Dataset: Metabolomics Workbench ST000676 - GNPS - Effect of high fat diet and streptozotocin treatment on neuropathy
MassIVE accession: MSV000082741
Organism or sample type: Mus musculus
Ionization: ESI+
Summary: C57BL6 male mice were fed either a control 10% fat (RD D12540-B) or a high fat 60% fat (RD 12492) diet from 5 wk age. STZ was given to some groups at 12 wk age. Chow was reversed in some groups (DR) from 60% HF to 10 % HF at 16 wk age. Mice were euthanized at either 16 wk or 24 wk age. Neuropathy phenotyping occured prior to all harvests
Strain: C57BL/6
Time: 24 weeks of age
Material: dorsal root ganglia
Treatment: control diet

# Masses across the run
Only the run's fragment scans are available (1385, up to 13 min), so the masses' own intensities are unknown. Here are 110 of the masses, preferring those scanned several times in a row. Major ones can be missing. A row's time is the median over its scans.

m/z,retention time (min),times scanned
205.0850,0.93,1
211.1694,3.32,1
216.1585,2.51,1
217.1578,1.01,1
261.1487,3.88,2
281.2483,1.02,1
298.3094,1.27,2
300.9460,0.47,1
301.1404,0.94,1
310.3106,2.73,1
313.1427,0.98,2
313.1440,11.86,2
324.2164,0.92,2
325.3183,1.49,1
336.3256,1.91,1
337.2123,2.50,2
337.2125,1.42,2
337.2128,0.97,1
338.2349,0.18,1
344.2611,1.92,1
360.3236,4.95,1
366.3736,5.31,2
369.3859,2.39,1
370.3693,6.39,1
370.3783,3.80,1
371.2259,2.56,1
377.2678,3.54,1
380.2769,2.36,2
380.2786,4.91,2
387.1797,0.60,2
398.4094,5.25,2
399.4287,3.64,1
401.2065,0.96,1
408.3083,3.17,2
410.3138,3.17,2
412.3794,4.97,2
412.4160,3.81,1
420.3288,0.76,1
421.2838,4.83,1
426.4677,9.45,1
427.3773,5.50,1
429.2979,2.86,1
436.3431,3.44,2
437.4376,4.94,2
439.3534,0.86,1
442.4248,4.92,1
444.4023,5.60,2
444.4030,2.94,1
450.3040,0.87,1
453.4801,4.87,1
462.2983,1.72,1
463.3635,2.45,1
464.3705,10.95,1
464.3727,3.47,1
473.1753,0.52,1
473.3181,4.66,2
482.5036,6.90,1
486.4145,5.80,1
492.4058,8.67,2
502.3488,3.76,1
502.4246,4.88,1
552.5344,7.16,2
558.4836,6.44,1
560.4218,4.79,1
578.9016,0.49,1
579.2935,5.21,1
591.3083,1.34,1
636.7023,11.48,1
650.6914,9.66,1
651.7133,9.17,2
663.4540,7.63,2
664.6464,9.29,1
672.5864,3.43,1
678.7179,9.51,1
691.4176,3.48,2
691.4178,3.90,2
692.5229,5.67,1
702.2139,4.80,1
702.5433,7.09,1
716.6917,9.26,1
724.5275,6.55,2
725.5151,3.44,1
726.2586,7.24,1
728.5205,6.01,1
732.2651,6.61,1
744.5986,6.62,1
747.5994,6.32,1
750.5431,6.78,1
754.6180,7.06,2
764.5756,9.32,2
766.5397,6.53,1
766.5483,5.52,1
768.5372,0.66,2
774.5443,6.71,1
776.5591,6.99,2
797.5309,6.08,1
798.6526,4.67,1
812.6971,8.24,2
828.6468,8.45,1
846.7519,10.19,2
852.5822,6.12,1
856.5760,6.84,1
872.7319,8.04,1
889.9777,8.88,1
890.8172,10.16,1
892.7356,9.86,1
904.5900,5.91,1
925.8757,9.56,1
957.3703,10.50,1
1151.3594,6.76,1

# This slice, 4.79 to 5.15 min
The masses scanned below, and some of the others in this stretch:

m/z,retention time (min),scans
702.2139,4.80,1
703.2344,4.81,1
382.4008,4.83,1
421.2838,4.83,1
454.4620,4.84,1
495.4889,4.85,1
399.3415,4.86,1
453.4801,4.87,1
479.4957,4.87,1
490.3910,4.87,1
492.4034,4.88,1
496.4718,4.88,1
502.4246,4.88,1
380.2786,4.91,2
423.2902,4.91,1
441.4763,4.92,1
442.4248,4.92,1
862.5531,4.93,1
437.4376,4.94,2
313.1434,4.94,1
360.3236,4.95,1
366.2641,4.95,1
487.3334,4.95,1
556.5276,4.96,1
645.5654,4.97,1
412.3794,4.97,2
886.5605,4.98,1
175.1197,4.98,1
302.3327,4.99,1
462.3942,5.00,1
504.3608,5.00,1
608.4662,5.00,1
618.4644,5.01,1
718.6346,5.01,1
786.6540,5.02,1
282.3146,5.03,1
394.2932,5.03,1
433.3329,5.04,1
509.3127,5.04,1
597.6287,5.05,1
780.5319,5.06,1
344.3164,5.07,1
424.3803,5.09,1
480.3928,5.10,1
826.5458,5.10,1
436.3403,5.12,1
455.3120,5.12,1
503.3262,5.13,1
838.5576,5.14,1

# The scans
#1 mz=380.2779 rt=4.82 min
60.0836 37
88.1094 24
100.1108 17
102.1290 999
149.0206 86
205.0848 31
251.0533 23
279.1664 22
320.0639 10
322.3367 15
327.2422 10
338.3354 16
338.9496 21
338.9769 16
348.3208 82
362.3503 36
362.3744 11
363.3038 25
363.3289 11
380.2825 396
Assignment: Low-mass fragments fit 102.1290 C6H16N+. Ranked ion formulas (unconfirmed): C22H38NO4+, score 0.21.

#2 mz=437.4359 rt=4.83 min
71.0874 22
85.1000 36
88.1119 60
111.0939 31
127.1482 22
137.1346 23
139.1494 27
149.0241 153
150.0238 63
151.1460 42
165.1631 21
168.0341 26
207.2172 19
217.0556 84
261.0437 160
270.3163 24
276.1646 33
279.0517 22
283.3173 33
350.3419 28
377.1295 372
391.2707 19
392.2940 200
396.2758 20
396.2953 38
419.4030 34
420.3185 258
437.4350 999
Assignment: Ion formula probably C29H57O2+. This ion alone may not settle the call.

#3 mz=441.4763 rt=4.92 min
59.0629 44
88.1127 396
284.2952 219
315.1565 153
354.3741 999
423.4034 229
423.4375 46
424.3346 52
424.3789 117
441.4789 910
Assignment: Low-mass fragments fit 88.1127 C5H14N+. Ranked ion formulas (unconfirmed): C28H61N2O+, score 0.21.

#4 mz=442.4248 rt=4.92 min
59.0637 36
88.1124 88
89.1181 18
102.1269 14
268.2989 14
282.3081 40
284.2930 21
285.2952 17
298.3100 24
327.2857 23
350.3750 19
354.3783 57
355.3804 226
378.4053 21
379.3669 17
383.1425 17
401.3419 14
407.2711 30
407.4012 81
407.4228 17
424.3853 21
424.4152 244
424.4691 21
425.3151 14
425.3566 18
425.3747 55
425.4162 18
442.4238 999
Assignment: Ion formula probably C27H56NO3+. A better scan would help confirm this.
Fragment ions:
88.1124 = C5H14N+
102.1269 = C6H16N+
268.2989 = C18H38N+
284.2930 = C18H38NO+
298.3100 = C19H40NO+
424.4152 = C27H54NO2+ (H2O lost)
442.4238 = C27H56NO3+ (precursor)

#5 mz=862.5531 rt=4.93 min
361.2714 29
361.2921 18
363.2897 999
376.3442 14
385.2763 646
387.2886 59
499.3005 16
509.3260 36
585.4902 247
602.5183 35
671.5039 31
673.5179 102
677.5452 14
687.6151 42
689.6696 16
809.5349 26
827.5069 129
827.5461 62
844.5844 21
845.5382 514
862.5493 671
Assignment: Level 4: C48H81NO10P+.
Fragment ions:
363.2897 = C23H39O3+
387.2886 = C25H39O3+
585.4902 = C38H65O4+
845.5382 = C48H78O10P+ (NH3 lost)

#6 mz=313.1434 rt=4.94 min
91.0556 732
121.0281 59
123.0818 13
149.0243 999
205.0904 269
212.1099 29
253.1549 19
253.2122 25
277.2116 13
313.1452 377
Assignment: [M+H]+ of C19H20O4; probably Benzyl butyl phthalate, CCCCOC(=O)c1ccccc1C(=O)OCc1ccccc1 or a near isomer.
Fragment ions:
91.0556 = C7H7+
121.0281 = C7H5O2+
149.0243 = C8H5O3+
313.1452 = C19H21O4+ (precursor)
Structure candidates for C19H20O4 [M+H]+, most likely first:
Benzyl butyl phthalate, CCCCOC(=O)c1ccccc1C(=O)OCc1ccccc1: 45%
other: 55%

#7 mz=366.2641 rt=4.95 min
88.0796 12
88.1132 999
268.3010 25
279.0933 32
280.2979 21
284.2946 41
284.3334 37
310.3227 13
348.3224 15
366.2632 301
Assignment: Low-mass fragments fit 88.1132 C5H14N+. Ranked ion formulas (unconfirmed): C21H36NO4+, score 0.59.

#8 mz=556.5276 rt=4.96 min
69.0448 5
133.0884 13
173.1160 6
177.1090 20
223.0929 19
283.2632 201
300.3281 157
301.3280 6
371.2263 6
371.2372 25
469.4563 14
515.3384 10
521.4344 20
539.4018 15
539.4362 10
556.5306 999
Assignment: Ranked ion formulas (unconfirmed): C34H70NO4+, score 0.61. Under C34H70NO4+: assigned product ions: 300.3281 C19H42NO+, 283.2632 C18H35O2+.

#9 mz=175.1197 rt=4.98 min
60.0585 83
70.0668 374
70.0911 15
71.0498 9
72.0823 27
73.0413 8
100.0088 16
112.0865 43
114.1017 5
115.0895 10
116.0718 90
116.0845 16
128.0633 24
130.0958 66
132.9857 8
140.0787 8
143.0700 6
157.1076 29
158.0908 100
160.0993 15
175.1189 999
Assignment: Ion formula probably C6H15N4O2+. A better scan would help confirm this.

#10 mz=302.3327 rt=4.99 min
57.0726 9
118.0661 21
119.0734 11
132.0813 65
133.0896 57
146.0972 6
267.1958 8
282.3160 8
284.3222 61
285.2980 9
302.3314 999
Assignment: Mass differences fit H2O to 284.3222.

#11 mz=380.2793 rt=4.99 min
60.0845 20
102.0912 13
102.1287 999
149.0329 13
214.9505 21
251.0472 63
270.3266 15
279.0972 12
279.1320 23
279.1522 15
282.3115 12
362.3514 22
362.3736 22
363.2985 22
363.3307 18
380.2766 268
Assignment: Low-mass fragments fit 102.1287 C6H16N+. Ranked ion formulas (unconfirmed): C22H38NO4+, score 0.34.

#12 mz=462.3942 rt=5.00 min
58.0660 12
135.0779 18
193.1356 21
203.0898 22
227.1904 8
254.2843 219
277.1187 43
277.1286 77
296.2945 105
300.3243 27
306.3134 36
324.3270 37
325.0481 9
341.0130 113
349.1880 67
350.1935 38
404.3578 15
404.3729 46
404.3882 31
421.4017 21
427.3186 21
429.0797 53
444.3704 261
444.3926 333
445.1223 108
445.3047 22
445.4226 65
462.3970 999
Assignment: Ion formula probably C29H52NO3+. A better scan would help confirm this.

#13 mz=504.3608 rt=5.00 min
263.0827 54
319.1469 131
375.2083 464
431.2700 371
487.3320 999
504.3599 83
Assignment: Ion formula probably C30H51NO3P+. This ion alone may not settle the call.
Fragment ions:
263.0827 = C14H16O3P+
319.1469 = C18H24O3P+
375.2083 = C22H32O3P+
431.2700 = C26H40O3P+ (C4H11N lost)
487.3320 = C30H48O3P+ (NH3 lost)
504.3599 = C30H51NO3P+ (precursor)

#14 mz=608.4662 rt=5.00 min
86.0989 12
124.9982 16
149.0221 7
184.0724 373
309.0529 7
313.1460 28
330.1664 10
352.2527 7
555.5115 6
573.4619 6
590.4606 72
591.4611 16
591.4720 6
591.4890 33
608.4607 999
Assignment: A weak lead: LPC 24:0, C32H66NO7P, [M+H]+.
Fragment ions:
184.0724 = C5H15NO4P+
608.4607 = C32H67NO7P+ (precursor)

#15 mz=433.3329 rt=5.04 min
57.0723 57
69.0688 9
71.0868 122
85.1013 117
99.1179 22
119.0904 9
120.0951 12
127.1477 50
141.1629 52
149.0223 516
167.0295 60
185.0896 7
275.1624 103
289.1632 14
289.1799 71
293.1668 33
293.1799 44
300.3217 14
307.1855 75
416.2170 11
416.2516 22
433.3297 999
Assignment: C27H45O4+; most likely C27H44O4 as [M+H]+. No structure assigned.
Fragment ions:
71.0868 = C5H11+
85.1013 = C6H13+
99.1179 = C7H15+
127.1477 = C9H19+
141.1629 = C10H21+
149.0223 = C8H5O3+
275.1624 = C17H23O3+
289.1799 = C18H25O3+
433.3297 = C27H45O4+ (precursor)

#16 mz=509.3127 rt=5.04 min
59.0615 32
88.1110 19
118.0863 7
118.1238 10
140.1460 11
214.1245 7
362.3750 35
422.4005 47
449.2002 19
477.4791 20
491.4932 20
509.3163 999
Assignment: Low-mass fragments fit 118.1238 C6H16NO+, 118.0863 C5H12NO2+, 88.1110 C5H14N+, 59.0615 C2H7N2+.

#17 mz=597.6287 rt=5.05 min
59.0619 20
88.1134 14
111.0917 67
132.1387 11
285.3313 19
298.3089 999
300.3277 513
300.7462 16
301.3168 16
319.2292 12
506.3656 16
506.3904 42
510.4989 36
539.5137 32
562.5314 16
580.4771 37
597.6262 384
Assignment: Low-mass fragments fit 111.0917 C6H11N2+. Ranked ion formulas (unconfirmed): C38H81N2O2+, score 0.28.

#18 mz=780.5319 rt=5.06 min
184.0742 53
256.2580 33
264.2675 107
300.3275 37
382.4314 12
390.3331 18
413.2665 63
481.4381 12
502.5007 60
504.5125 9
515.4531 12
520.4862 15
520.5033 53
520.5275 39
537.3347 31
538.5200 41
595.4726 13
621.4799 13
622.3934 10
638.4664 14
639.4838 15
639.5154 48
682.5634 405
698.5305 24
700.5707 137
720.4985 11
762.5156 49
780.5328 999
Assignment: Ion formula C40H78NO11S+; adduct and structure open.
Fragment ions:
264.2675 = C18H34N+
300.3275 = C19H42NO+
413.2665 = C26H37O4+
502.5007 = C34H64NO+
538.5200 = C34H68NO3+
639.5154 = C38H71O7+
682.5634 = C40H76NO7+ (H2O4S lost)
700.5707 = C40H78NO8+ (SO3 lost)
762.5156 = C40H76NO10S+ (H2O lost)
780.5328 = C40H78NO11S+ (precursor)

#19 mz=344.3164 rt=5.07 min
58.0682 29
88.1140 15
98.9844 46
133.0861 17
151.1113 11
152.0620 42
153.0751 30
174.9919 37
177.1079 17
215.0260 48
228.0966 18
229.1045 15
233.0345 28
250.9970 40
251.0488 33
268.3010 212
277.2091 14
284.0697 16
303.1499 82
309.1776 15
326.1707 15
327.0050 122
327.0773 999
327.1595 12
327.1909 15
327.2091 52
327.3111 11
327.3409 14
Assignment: Ion formula probably C20H42NO3+. Some main peaks are unassigned, so the spectrum may be mixed.

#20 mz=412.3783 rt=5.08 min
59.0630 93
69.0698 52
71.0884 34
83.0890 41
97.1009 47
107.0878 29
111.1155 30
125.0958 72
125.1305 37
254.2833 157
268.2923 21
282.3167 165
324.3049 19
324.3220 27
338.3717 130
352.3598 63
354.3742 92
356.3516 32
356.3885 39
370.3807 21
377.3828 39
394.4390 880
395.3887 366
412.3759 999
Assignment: Low-mass fragments fit 97.1009 C7H13+, 69.0698 C5H9+.

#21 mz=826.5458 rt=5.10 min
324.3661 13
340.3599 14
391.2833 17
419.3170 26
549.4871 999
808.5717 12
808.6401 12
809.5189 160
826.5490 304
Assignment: Level 3: PI 32:1 | C41H77O13P | [M+NH4]+.
Fragment ions:
549.4871 = C35H65O4+
809.5189 = C41H78O13P+ (NH3 lost)
826.5490 = C41H81NO13P+ (precursor)

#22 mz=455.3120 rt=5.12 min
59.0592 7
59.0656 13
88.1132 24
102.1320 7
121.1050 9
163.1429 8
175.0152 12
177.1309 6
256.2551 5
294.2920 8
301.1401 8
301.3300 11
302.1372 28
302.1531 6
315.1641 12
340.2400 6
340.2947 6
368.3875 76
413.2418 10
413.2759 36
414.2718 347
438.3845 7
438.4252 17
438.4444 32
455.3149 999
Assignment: [M+Na]+ of C27H44O4; a weak lead is CCCCCCCCCCOC(=O)c1ccccc1C(=O)OCCC(C)CC(C)(C)C or something close to it. This ion alone may not settle the call.

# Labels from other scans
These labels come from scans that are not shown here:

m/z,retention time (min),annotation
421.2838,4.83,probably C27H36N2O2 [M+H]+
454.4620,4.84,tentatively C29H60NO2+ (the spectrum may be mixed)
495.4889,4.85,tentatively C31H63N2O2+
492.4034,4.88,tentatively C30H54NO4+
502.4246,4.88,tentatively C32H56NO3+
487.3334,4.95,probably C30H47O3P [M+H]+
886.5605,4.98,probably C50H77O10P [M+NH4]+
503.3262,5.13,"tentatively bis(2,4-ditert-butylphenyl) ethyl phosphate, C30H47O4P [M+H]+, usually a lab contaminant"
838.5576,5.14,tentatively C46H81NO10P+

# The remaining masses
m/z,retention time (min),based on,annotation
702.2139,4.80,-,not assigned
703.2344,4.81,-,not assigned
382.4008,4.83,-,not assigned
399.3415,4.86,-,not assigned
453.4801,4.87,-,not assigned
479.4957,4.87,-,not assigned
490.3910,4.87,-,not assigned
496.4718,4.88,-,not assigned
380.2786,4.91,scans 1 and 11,not assigned
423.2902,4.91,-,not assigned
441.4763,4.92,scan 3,not assigned
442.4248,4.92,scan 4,tentatively C27H56NO3+
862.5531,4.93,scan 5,C48H81NO10P+
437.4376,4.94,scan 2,tentatively C29H57O2+
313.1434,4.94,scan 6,"likely Benzyl butyl phthalate or an isomer, C19H20O4 [M+H]+, usually a lab contaminant"
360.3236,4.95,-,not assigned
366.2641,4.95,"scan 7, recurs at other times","not assigned (perhaps background, or a peak's tail)"
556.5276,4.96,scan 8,not assigned
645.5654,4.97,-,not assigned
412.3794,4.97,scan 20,not assigned
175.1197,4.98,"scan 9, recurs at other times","tentatively C6H15N4O2+ (perhaps background, or a peak's tail)"
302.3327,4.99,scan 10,not assigned
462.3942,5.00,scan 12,tentatively C29H52NO3+
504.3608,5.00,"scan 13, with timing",probably [M+NH4]+ of the molecule that gives 487.3334 (C30H47O3P)
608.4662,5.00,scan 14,"tentatively LPC 24:0, C32H66NO7P [M+H]+"
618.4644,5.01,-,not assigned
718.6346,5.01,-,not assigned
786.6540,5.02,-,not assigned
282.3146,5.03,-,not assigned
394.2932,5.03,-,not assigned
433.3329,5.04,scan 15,probably C27H44O4 [M+H]+
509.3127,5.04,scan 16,not assigned
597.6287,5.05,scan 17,not assigned
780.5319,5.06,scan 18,C40H78NO11S+
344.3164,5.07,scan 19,tentatively C20H42NO3+ (the spectrum may be mixed)
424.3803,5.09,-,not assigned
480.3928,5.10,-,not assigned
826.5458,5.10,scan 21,"PI 32:1, C41H77O13P [M+NH4]+"
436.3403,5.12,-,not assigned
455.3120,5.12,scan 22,"tentatively CCCCCCCCCCOC(=O)c1ccccc1C(=O)OCCC(C)CC(C)(C)C or an isomer, C27H44O4 [M+Na]+, usually a lab contaminant"

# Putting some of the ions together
- At 4.95 min, 2 masses probably come from one molecule, C30H47O3P: 487.3334 [M+H]+ and 504.3608 [M+NH4]+.